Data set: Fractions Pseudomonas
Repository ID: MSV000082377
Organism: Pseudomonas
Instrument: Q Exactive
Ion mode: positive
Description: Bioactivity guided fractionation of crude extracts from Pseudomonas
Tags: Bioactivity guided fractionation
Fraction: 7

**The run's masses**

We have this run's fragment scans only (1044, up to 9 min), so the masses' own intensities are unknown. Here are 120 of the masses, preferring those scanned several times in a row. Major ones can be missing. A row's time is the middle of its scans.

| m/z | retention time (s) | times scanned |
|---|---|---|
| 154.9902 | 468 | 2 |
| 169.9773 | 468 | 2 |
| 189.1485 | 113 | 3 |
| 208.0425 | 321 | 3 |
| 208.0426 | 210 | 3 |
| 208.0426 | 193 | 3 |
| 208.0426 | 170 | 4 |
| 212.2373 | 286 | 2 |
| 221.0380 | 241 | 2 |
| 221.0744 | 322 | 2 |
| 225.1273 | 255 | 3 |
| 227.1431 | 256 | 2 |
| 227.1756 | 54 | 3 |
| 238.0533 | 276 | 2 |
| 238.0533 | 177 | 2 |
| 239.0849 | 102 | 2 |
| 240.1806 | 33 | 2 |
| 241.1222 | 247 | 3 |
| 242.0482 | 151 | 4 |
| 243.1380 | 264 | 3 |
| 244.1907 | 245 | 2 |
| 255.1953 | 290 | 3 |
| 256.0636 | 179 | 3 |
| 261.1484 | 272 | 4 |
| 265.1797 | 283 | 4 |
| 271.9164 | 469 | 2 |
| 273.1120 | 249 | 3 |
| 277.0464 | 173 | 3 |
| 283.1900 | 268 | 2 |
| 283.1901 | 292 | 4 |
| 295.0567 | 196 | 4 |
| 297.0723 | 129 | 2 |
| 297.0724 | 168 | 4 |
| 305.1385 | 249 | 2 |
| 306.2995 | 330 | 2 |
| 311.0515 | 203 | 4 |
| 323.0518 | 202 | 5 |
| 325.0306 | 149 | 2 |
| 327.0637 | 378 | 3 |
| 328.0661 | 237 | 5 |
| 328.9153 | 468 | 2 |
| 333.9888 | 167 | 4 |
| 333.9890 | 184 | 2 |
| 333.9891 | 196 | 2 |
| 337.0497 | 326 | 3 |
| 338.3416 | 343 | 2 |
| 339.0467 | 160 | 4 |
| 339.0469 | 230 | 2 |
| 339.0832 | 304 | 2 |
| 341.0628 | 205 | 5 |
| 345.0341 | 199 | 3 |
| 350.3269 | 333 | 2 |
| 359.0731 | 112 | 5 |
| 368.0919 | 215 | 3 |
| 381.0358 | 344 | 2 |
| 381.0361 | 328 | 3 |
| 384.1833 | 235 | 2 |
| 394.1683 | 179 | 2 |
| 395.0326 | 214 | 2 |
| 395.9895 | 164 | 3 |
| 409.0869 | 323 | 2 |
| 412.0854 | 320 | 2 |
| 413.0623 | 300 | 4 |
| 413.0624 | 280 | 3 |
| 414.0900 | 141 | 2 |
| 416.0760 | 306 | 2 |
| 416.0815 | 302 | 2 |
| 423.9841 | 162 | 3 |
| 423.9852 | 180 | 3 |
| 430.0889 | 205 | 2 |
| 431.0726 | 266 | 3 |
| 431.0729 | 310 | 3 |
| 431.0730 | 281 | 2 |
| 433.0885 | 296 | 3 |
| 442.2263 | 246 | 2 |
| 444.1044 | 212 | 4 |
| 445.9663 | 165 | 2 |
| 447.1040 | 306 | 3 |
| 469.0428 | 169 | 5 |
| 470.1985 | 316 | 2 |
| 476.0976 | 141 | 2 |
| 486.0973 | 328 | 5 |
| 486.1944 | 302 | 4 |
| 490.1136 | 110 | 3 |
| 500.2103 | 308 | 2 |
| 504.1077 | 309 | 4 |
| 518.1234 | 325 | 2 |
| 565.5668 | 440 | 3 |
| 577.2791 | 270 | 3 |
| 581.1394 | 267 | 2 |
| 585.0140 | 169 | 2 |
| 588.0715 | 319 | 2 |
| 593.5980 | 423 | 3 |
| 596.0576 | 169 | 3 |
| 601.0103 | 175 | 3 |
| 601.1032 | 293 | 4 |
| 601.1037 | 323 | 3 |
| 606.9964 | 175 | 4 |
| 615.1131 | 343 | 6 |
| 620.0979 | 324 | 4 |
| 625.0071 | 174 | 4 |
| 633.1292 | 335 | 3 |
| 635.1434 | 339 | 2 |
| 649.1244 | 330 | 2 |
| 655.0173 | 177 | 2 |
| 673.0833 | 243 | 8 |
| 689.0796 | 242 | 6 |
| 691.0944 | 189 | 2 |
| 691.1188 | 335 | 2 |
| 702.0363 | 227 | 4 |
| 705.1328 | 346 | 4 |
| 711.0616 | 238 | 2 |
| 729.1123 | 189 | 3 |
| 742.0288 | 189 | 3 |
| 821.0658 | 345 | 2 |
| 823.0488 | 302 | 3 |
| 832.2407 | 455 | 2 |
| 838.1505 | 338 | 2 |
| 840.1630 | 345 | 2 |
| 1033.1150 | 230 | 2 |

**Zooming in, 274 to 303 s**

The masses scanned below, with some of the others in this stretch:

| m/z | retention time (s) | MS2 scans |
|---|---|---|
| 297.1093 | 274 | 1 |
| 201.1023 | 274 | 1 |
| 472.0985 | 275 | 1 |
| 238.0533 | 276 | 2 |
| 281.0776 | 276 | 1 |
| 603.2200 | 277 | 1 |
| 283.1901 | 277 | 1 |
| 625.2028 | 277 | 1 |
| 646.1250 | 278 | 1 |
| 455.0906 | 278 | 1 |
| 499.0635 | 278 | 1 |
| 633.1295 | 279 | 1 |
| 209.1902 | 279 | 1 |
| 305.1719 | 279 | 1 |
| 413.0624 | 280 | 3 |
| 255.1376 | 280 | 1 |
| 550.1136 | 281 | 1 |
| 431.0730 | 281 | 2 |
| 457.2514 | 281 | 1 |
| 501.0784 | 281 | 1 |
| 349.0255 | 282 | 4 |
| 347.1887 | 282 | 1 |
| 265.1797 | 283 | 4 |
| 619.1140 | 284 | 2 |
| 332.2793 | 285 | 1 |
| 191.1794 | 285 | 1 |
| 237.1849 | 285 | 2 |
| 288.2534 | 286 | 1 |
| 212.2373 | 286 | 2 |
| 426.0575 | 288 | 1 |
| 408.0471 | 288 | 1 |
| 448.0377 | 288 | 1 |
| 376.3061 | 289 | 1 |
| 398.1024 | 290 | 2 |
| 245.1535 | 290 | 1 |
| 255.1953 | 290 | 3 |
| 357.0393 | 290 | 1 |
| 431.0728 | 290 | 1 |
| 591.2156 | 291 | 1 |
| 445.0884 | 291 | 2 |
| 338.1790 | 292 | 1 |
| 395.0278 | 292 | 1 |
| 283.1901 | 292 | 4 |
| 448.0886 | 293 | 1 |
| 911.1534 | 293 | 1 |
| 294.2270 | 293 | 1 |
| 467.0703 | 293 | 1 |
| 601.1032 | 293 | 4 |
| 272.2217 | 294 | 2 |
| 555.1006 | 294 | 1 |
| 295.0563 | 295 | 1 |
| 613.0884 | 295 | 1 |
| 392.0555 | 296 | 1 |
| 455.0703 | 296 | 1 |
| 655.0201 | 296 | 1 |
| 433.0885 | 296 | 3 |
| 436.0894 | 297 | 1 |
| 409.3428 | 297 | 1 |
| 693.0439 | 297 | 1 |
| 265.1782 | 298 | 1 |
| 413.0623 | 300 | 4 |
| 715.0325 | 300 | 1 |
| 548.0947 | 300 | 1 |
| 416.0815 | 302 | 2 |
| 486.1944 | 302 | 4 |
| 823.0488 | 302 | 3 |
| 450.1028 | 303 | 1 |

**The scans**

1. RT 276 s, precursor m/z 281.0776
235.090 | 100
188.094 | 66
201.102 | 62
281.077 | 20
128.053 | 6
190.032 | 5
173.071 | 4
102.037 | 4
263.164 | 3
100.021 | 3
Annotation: Candidate ion formulas, none certain: C13H17N2OS2+ 0.78. If right, neutral C13H16N2OS2, [M+H]+. If C13H17N2OS2+: assigned ions: 235.090 C12H15N2OS+, 201.102 C12H13N2O+, 190.032 C10H8NOS+, 173.071 C10H9N2O+, 128.053 C6H10NS+, 102.037 C4H8NS+.

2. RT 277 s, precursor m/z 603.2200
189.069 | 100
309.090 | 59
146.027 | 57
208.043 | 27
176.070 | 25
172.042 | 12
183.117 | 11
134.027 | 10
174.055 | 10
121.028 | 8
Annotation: No confident match or formula.

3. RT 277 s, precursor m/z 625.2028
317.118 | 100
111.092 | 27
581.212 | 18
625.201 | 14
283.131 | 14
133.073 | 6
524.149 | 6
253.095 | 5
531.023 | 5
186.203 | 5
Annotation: Precursor loses CO2 to 581.212. Small ions: 111.092 C6H11N2+. Candidate ion formulas, none certain: C31H33N2O12+ 0.14.

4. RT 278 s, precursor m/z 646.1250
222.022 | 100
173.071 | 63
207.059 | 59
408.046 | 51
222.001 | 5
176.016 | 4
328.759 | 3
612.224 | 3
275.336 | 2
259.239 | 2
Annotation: Best ion formula, uncertain: C31H28N5O5S3+. This ion alone may not settle the call.
Peak formulas, by exact mass:
- 222.022 = C10H8NO3S+
- 207.059 = C10H11N2OS+
- 176.016 = C9H6NOS+
- 173.071 = C10H9N2O+

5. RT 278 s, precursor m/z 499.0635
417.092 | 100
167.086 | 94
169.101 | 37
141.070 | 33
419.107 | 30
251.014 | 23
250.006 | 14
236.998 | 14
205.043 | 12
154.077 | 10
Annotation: Precursor loses SO3 to 419.107. Small ions: 169.101 C13H13+, 141.070 C11H9+.

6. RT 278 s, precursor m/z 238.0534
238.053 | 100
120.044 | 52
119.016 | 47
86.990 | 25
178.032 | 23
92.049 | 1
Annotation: Ion C11H12NO3S+, likely [M+H]+ of C11H11NO3S; structure open. Class: Carboxylic acids and derivatives.
Peak formulas, by exact mass:
- 238.053 = C11H12NO3S+ precursor
- 178.032 = C9H8NOS+ (loss of C2H4O2)
- 120.044 = C7H6NO+
- 119.016 = C4H7O2S+
- 86.990 = C3H3OS+
Chance of each structure for C11H11NO3S [M+H]+:
- COC(=O)C1CSC(c2ccccc2O)=N1, p=46%
- something else, p=54%

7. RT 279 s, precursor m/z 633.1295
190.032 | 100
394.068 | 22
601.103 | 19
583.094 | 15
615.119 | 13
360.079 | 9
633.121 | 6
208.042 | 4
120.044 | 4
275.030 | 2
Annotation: Precursor loses H2O to 615.119, CH4O to 601.103.

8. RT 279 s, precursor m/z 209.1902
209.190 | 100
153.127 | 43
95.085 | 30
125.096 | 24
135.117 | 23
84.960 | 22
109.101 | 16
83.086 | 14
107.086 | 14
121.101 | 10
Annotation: Composition C14H25O+; not identified further.
Peak formulas, by exact mass:
- 209.190 = C14H25O+ precursor
- 153.127 = C10H17O+ (loss of C4H8)
- 135.117 = C10H15+ (loss of C4H10O)
- 125.096 = C8H13O+ (loss of C6H12)
- 121.101 = C9H13+ (loss of C5H12O)
- 109.101 = C8H13+
- 107.086 = C8H11+
- 95.085 = C7H11+
- 83.086 = C6H11+

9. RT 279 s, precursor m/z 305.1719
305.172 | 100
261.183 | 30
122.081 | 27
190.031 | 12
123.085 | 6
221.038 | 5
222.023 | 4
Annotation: Composition C16H26NaO4+; not identified further. This ion alone may not settle the call.

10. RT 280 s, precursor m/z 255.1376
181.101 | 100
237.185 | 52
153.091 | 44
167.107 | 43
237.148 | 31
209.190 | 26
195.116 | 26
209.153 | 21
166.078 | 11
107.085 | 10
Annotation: Precursor loses C2H4O2 to 195.116. Small ions: 107.085 C8H11+.

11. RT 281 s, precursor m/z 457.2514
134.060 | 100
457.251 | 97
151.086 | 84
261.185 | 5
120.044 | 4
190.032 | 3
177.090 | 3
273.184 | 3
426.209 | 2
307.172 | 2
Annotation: Candidate ion formulas, none certain: C26H37N2O3S+ 0.61. If right, neutral C26H36N2O3S, [M+H]+. If C26H37N2O3S+: peaks explained: 261.185 C17H25O2+, 151.086 C8H11N2O+, 134.060 C8H8NO+.

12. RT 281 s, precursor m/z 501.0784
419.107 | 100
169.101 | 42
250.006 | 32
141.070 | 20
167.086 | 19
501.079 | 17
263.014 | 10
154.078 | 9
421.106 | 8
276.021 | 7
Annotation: Small ions: 169.101 C13H13+, 141.070 C11H9+. Candidate ion formulas, none certain: C23H21N2O7S2+ 0.16.

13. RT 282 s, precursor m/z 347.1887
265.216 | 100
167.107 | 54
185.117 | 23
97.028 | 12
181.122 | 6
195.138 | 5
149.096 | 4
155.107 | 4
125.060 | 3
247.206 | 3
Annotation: Best ion formula, uncertain: C17H31O5S+.
Peak formulas, by exact mass:
- 265.216 = C17H29O2+ (loss of H2O3S)
- 195.138 = C12H19O2+
- 185.117 = C10H17O3+
- 181.122 = C11H17O2+
- 167.107 = C10H15O2+
- 97.028 = C5H5O2+

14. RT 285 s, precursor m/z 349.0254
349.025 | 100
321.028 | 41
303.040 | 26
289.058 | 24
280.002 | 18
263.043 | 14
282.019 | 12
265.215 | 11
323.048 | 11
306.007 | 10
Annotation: No annotation.

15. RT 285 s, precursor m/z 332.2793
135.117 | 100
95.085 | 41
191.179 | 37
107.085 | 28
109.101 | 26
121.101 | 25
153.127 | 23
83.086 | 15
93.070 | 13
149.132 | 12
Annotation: Ion C18H38NO4+, likely [M+NH4]+ of C18H34O4; structure open.
Peak formulas, by exact mass:
- 153.127 = C10H17O+
- 149.132 = C11H17+
- 135.117 = C10H15+
- 121.101 = C9H13+
- 109.101 = C8H13+
- 107.085 = C8H11+
- 95.085 = C7H11+
- 93.070 = C7H9+
- 83.086 = C6H11+
Chance of each structure for C18H34O4 [M+NH4]+:
- CC(C)CC(C)(C#CC(C)(CC(C)C)OCCO)OCCO, p=24%
- something else, p=76%

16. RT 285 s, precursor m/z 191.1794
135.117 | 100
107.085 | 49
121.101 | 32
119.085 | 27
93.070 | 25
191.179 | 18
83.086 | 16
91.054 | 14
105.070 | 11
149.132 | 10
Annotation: Composition C14H23+; not identified further. Possibly formed in the source.
Peak formulas, by exact mass:
- 191.179 = C14H23+ precursor
- 149.132 = C11H17+ (loss of C3H6)
- 135.117 = C10H15+ (loss of C4H8)
- 121.101 = C9H13+ (loss of C5H10)
- 119.085 = C9H11+ (loss of C5H12)
- 107.085 = C8H11+ (loss of C6H12)
- 105.070 = C8H9+ (loss of C6H14)
- 93.070 = C7H9+ (loss of C7H14)
- 91.054 = C7H7+
- 83.086 = C6H11+

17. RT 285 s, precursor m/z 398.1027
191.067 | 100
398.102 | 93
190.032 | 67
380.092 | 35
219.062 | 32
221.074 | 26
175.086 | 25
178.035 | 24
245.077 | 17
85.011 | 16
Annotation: Precursor loses H2O to 380.092. Candidate ion formulas, none certain: C16H20N3O7S+ 0.09.

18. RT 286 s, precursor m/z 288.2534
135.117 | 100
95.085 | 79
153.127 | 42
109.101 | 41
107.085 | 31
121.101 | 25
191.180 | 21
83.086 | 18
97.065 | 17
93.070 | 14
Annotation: Ion C16H34NO3+, likely [M+NH4]+ of C16H30O3; structure open.
Peak formulas, by exact mass:
- 191.180 = C14H23+
- 153.127 = C10H17O+
- 135.117 = C10H15+
- 121.101 = C9H13+
- 109.101 = C8H13+
- 107.085 = C8H11+
- 97.065 = C6H9O+
- 95.085 = C7H11+
- 93.070 = C7H9+
- 83.086 = C6H11+
Chance of each structure for C16H30O3 [M+NH4]+:
- 7-(2-hydroxyethoxy)-2,4,7,9-tetramethyldec-5-yn-4-ol, CC(C)CC(C)(O)C#CC(C)(CC(C)C)OCCO, p=17%
- something else, p=83%

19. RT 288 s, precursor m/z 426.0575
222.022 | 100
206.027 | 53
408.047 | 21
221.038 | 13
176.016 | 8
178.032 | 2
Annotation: Best ion formula, uncertain: C20H16N3O4S2+.
Peak formulas, by exact mass:
- 408.047 = C20H14N3O3S2+ (loss of H2O)
- 222.022 = C10H8NO3S+
- 206.027 = C10H8NO2S+
- 176.016 = C9H6NOS+

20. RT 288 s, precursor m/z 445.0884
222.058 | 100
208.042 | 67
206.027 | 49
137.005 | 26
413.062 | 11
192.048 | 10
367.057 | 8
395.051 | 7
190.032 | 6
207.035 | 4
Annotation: Best ion formula, uncertain: C21H21N2O5S2+.
Peak formulas, by exact mass:
- 413.062 = C20H17N2O4S2+ (loss of CH4O)
- 395.051 = C20H15N2O3S2+
- 367.057 = C19H15N2O2S2+ (loss of C2H6O3)
- 222.058 = C11H12NO2S+
- 208.042 = C10H10NO2S+
- 206.027 = C10H8NO2S+
- 192.048 = C10H10NOS+
- 190.032 = C10H8NOS+
- 137.005 = C7H5OS+

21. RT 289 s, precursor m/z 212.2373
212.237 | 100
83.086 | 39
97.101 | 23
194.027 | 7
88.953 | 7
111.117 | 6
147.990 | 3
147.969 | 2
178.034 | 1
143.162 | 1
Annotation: Composition C14H30N+; not identified further.
Peak formulas, by exact mass:
- 212.237 = C14H30N+ precursor
- 111.117 = C8H15+
- 97.101 = C7H13+
- 83.086 = C6H11+

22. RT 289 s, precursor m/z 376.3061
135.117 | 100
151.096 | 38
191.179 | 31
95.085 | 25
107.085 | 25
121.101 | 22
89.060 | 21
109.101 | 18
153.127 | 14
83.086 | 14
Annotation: Ion C20H42NO5+, likely [M+NH4]+ of C20H38O5; structure open.
Peak formulas, by exact mass:
- 191.179 = C14H23+
- 153.127 = C10H17O+
- 151.096 = C6H15O4+
- 135.117 = C10H15+
- 121.101 = C9H13+
- 109.101 = C8H13+
- 107.085 = C8H11+
- 95.085 = C7H11+
- 83.086 = C6H11+

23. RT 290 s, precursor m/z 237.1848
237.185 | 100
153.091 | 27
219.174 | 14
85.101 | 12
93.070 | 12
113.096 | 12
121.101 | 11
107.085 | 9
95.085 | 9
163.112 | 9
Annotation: Composition C15H25O2+; not identified further.
Peak formulas, by exact mass:
- 237.185 = C15H25O2+ precursor
- 219.174 = C15H23O+ (loss of H2O)
- 163.112 = C11H15O+ (loss of C4H10O)
- 153.091 = C9H13O2+ (loss of C6H12)
- 121.101 = C9H13+
- 113.096 = C7H13O+
- 107.085 = C8H11+
- 95.085 = C7H11+
- 93.070 = C7H9+
- 85.101 = C6H13+

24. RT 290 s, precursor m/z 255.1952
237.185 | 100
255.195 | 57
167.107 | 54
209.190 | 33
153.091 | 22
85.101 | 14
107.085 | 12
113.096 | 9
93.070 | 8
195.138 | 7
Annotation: Ion C15H27O3+, likely [M+H]+ of C15H26O3; structure open.
Peak formulas, by exact mass:
- 255.195 = C15H27O3+ precursor
- 237.185 = C15H25O2+ (loss of H2O)
- 209.190 = C14H25O+ (loss of CH2O2)
- 195.138 = C12H19O2+ (loss of C3H8O)
- 167.107 = C10H15O2+ (loss of C5H12O)
- 153.091 = C9H13O2+
- 113.096 = C7H13O+
- 107.085 = C8H11+
- 93.070 = C7H9+
- 85.101 = C6H13+

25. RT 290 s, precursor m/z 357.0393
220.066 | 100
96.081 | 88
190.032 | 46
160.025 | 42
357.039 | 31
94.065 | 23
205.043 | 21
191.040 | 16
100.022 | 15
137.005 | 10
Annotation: Small ions: 96.081 C6H10N+, 94.065 C6H8N+. Candidate ion formulas, none certain: C13H13N2O8S+ 0.13.

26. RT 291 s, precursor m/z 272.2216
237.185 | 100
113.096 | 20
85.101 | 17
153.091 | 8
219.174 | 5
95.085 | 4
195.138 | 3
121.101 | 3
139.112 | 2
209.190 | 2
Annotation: Comes out with scan 24, and the two masses fit one molecule, C15H26O3, as [M+H]+ there and [M+NH4]+ here. So this ion is probably C15H30NO3+.
Peak formulas, by exact mass:
- 237.185 = C15H25O2+ (loss of H2O + NH3)
- 219.174 = C15H23O+ (loss of 2 H2O + NH3)
- 113.096 = C7H13O+
- 85.101 = C6H13+

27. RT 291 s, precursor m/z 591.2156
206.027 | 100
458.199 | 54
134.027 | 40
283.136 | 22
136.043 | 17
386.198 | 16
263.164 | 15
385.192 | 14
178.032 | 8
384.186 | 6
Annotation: Candidate ion formulas, none certain: C32H35N2O7S+ 0.11.

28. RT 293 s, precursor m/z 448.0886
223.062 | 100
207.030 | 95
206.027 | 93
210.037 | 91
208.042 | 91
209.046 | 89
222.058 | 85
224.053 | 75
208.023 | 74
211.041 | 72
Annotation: Ion C21H22NO6S2+, likely [M+H]+ of C21H21NO6S2; structure open. A better scan would help confirm this.
Peak formulas, by exact mass:
- 224.053 = C14H10NS+
- 223.062 = C12H15S2+
- 222.058 = C11H12NO2S+
- 210.037 = C13H8NS+
- 209.046 = C11H13S2+
- 208.042 = C10H10NO2S+
- 208.023 = C9H6NO5+
- 207.030 = C11H11S2+
- 206.027 = C10H8NO2S+

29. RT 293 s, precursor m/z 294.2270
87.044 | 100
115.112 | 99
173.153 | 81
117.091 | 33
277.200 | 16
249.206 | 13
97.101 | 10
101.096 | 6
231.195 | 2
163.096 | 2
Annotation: Ion C14H32NO5+, likely [M+NH4]+ of C14H28O5; structure open.
Peak formulas, by exact mass:
- 277.200 = C14H29O5+ (loss of NH3)
- 249.206 = C13H29O4+ (loss of CH3NO)
- 173.153 = C10H21O2+
- 117.091 = C6H13O2+
- 115.112 = C7H15O+
- 101.096 = C6H13O+
- 97.101 = C7H13+
- 87.044 = C4H7O2+
Chance of each structure for C14H28O5 [M+NH4]+:
- 2-[2-(2-butoxypropoxy)propoxy]propyl formate, CCCCOC(C)COC(C)COC(C)COC=O, p=9%
- CCCCOCC(C)OCC(C)OCC(C)OC=O (in silico), p=7%
- CCCCOCCCOCCCOCCCOC=O (in silico), p=3%
- 2-[2-(2-butan-2-yloxypropoxy)propoxy]propyl formate, CCC(C)OC(C)COC(C)COC(C)COC=O, p=3%
- something else, p=78%

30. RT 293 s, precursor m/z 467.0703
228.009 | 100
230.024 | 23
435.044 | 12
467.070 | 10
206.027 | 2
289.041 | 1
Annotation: Best ion formula, uncertain: C21H20N2NaO5S2+. This ion alone may not settle the call.
Peak formulas, by exact mass:
- 467.070 = C21H20N2NaO5S2+ precursor
- 435.044 = C20H16N2NaO4S2+ (loss of CH4O)
- 228.009 = C10H7NNaO2S+

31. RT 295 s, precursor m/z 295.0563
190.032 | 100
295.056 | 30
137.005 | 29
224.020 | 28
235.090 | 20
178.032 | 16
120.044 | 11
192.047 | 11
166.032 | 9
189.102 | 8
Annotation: Ion C13H15N2O2S2+, likely [M+H]+ of C13H14N2O2S2; structure open.
Peak formulas, by exact mass:
- 295.056 = C13H15N2O2S2+ precursor
- 235.090 = C12H15N2OS+ (loss of COS)
- 224.020 = C10H10NOS2+ (loss of C3H5NO)
- 192.047 = C10H10NOS+
- 190.032 = C10H8NOS+
- 189.102 = C11H13N2O+
- 178.032 = C9H8NOS+
- 166.032 = C8H8NOS+
- 137.005 = C7H5OS+
- 120.044 = C7H6NO+

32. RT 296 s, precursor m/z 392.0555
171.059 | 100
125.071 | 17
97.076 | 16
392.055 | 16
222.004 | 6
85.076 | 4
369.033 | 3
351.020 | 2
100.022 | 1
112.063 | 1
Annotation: Small ions: 125.071 C6H9N2O+, 97.076 C5H9N2+. Candidate ion formulas, none certain: C16H14N3O7S+ 0.34.

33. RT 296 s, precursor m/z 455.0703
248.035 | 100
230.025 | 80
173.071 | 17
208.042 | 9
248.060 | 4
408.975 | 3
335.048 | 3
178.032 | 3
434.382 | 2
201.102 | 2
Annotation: Ion C20H20N2NaO5S2+, likely [M+Na]+ of C20H20N2O5S2; structure open. This ion alone may not settle the call.
Peak formulas, by exact mass:
- 208.042 = C10H10NO2S+
- 173.071 = C10H9N2O+

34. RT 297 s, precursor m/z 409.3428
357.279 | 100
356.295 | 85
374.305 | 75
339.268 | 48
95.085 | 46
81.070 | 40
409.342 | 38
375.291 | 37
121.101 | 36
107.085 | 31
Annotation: Best ion formula, uncertain: C24H45N2O3+.
Peak formulas, by exact mass:
- 409.342 = C24H45N2O3+ precursor
- 374.305 = C24H40NO2+ (loss of H2O + NH3)
- 356.295 = C24H38NO+ (loss of 2 H2O + NH3)
- 121.101 = C9H13+
- 107.085 = C8H11+
- 95.085 = C7H11+
- 81.070 = C6H9+

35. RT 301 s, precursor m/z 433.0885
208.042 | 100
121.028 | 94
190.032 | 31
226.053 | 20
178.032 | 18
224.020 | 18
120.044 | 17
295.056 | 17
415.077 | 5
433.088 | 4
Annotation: Elutes with scan 33, and the two masses fit one molecule, C20H20N2O5S2, as [M+Na]+ there and [M+H]+ here. The ion is then C20H21N2O5S2+.
Peak formulas, by exact mass:
- 433.088 = C20H21N2O5S2+ precursor
- 415.077 = C20H19N2O4S2+ (loss of H2O)
- 295.056 = C13H15N2O2S2+
- 226.053 = C10H12NO3S+
- 224.020 = C10H10NOS2+
- 208.042 = C10H10NO2S+
- 190.032 = C10H8NOS+
- 178.032 = C9H8NOS+
- 121.028 = C7H5O2+
- 120.044 = C7H6NO+

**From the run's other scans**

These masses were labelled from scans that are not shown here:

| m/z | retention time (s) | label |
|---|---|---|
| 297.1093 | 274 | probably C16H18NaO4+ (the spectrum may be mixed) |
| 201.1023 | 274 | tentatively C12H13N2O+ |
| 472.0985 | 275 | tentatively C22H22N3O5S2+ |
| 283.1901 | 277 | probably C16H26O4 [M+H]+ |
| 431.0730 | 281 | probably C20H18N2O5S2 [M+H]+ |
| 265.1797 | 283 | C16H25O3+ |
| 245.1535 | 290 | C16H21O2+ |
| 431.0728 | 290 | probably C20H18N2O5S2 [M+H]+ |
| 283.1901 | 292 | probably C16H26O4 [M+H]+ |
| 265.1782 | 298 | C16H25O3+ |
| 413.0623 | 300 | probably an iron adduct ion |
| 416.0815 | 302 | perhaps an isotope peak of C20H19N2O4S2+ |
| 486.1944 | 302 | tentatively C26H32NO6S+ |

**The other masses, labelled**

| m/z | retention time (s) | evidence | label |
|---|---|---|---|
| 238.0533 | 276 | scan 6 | probably C11H11NO3S [M+H]+ |
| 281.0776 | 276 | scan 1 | no label |
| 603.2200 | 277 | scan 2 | no label |
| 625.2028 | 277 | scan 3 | no label |
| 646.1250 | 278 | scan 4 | tentatively C31H28N5O5S3+ |
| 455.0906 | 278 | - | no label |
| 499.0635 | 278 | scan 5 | no label |
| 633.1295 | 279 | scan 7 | no label |
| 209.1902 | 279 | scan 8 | C14H25O+ |
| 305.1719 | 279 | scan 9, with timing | probably [M+Na]+ of the molecule that gives 283.1901 (C16H26O4) |
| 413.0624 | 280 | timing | probably [M+H-H2O]+ of the molecule that gives 431.0730 (C20H18N2O5S2) |
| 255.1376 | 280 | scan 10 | no label |
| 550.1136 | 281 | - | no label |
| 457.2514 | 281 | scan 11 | no label |
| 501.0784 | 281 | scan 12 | no label |
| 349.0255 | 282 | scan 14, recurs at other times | no label (perhaps background, or a peak's tail) |
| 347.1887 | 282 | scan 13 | tentatively C17H31O5S+ |
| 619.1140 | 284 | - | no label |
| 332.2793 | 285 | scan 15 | probably C18H34O4 [M+NH4]+ |
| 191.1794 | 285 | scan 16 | C14H23+ |
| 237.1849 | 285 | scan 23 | C15H25O2+ |
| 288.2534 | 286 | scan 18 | probably C16H30O3 [M+NH4]+ |
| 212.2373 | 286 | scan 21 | C14H30N+ |
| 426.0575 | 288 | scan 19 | tentatively C20H16N3O4S2+ |
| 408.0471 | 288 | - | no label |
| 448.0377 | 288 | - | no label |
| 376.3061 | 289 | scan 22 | probably C20H38O5 [M+NH4]+ |
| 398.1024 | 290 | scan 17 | no label |
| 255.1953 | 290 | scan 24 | probably C15H26O3 [M+H]+ |
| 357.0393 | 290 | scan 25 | no label |
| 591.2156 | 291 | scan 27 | no label |
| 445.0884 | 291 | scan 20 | tentatively C21H21N2O5S2+ |
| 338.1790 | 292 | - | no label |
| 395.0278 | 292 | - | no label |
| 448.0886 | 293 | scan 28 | probably C21H21NO6S2 [M+H]+ |
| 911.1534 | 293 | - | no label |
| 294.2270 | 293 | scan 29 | probably C14H28O5 [M+NH4]+ |
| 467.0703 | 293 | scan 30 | tentatively C21H20N2NaO5S2+ |
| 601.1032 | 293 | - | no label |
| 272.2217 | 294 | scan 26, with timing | probably [M+NH4]+ of the molecule that gives 255.1953 (C15H26O3) |
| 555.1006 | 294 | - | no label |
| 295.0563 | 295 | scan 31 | probably C13H14N2O2S2 [M+H]+ |
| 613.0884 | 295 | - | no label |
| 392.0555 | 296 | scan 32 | no label |
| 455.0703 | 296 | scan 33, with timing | probably [M+Na]+ of the molecule that gives 433.0885 (C20H20N2O5S2) |
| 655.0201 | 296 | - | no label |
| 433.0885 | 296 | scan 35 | probably C20H20N2O5S2 [M+H]+ |
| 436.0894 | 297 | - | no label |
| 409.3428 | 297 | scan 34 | tentatively C24H45N2O3+ |
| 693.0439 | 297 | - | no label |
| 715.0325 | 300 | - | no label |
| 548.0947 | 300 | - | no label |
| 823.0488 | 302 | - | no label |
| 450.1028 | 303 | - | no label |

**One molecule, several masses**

- At 277 s, 2 masses probably come from one molecule, C16H26O4: 283.1901 [M+H]+ and 305.1719 [M+Na]+.
- At 281 s, 2 masses probably come from one molecule, C20H18N2O5S2: 431.0730 [M+H]+ and 413.0624 [M+H-H2O]+.
- At 290 s, 2 masses probably come from one molecule, C15H26O3: 255.1953 [M+H]+ and 272.2217 [M+NH4]+.
- At 296 s, 2 masses probably come from one molecule, C20H20N2O5S2: 433.0885 [M+H]+ and 455.0703 [M+Na]+.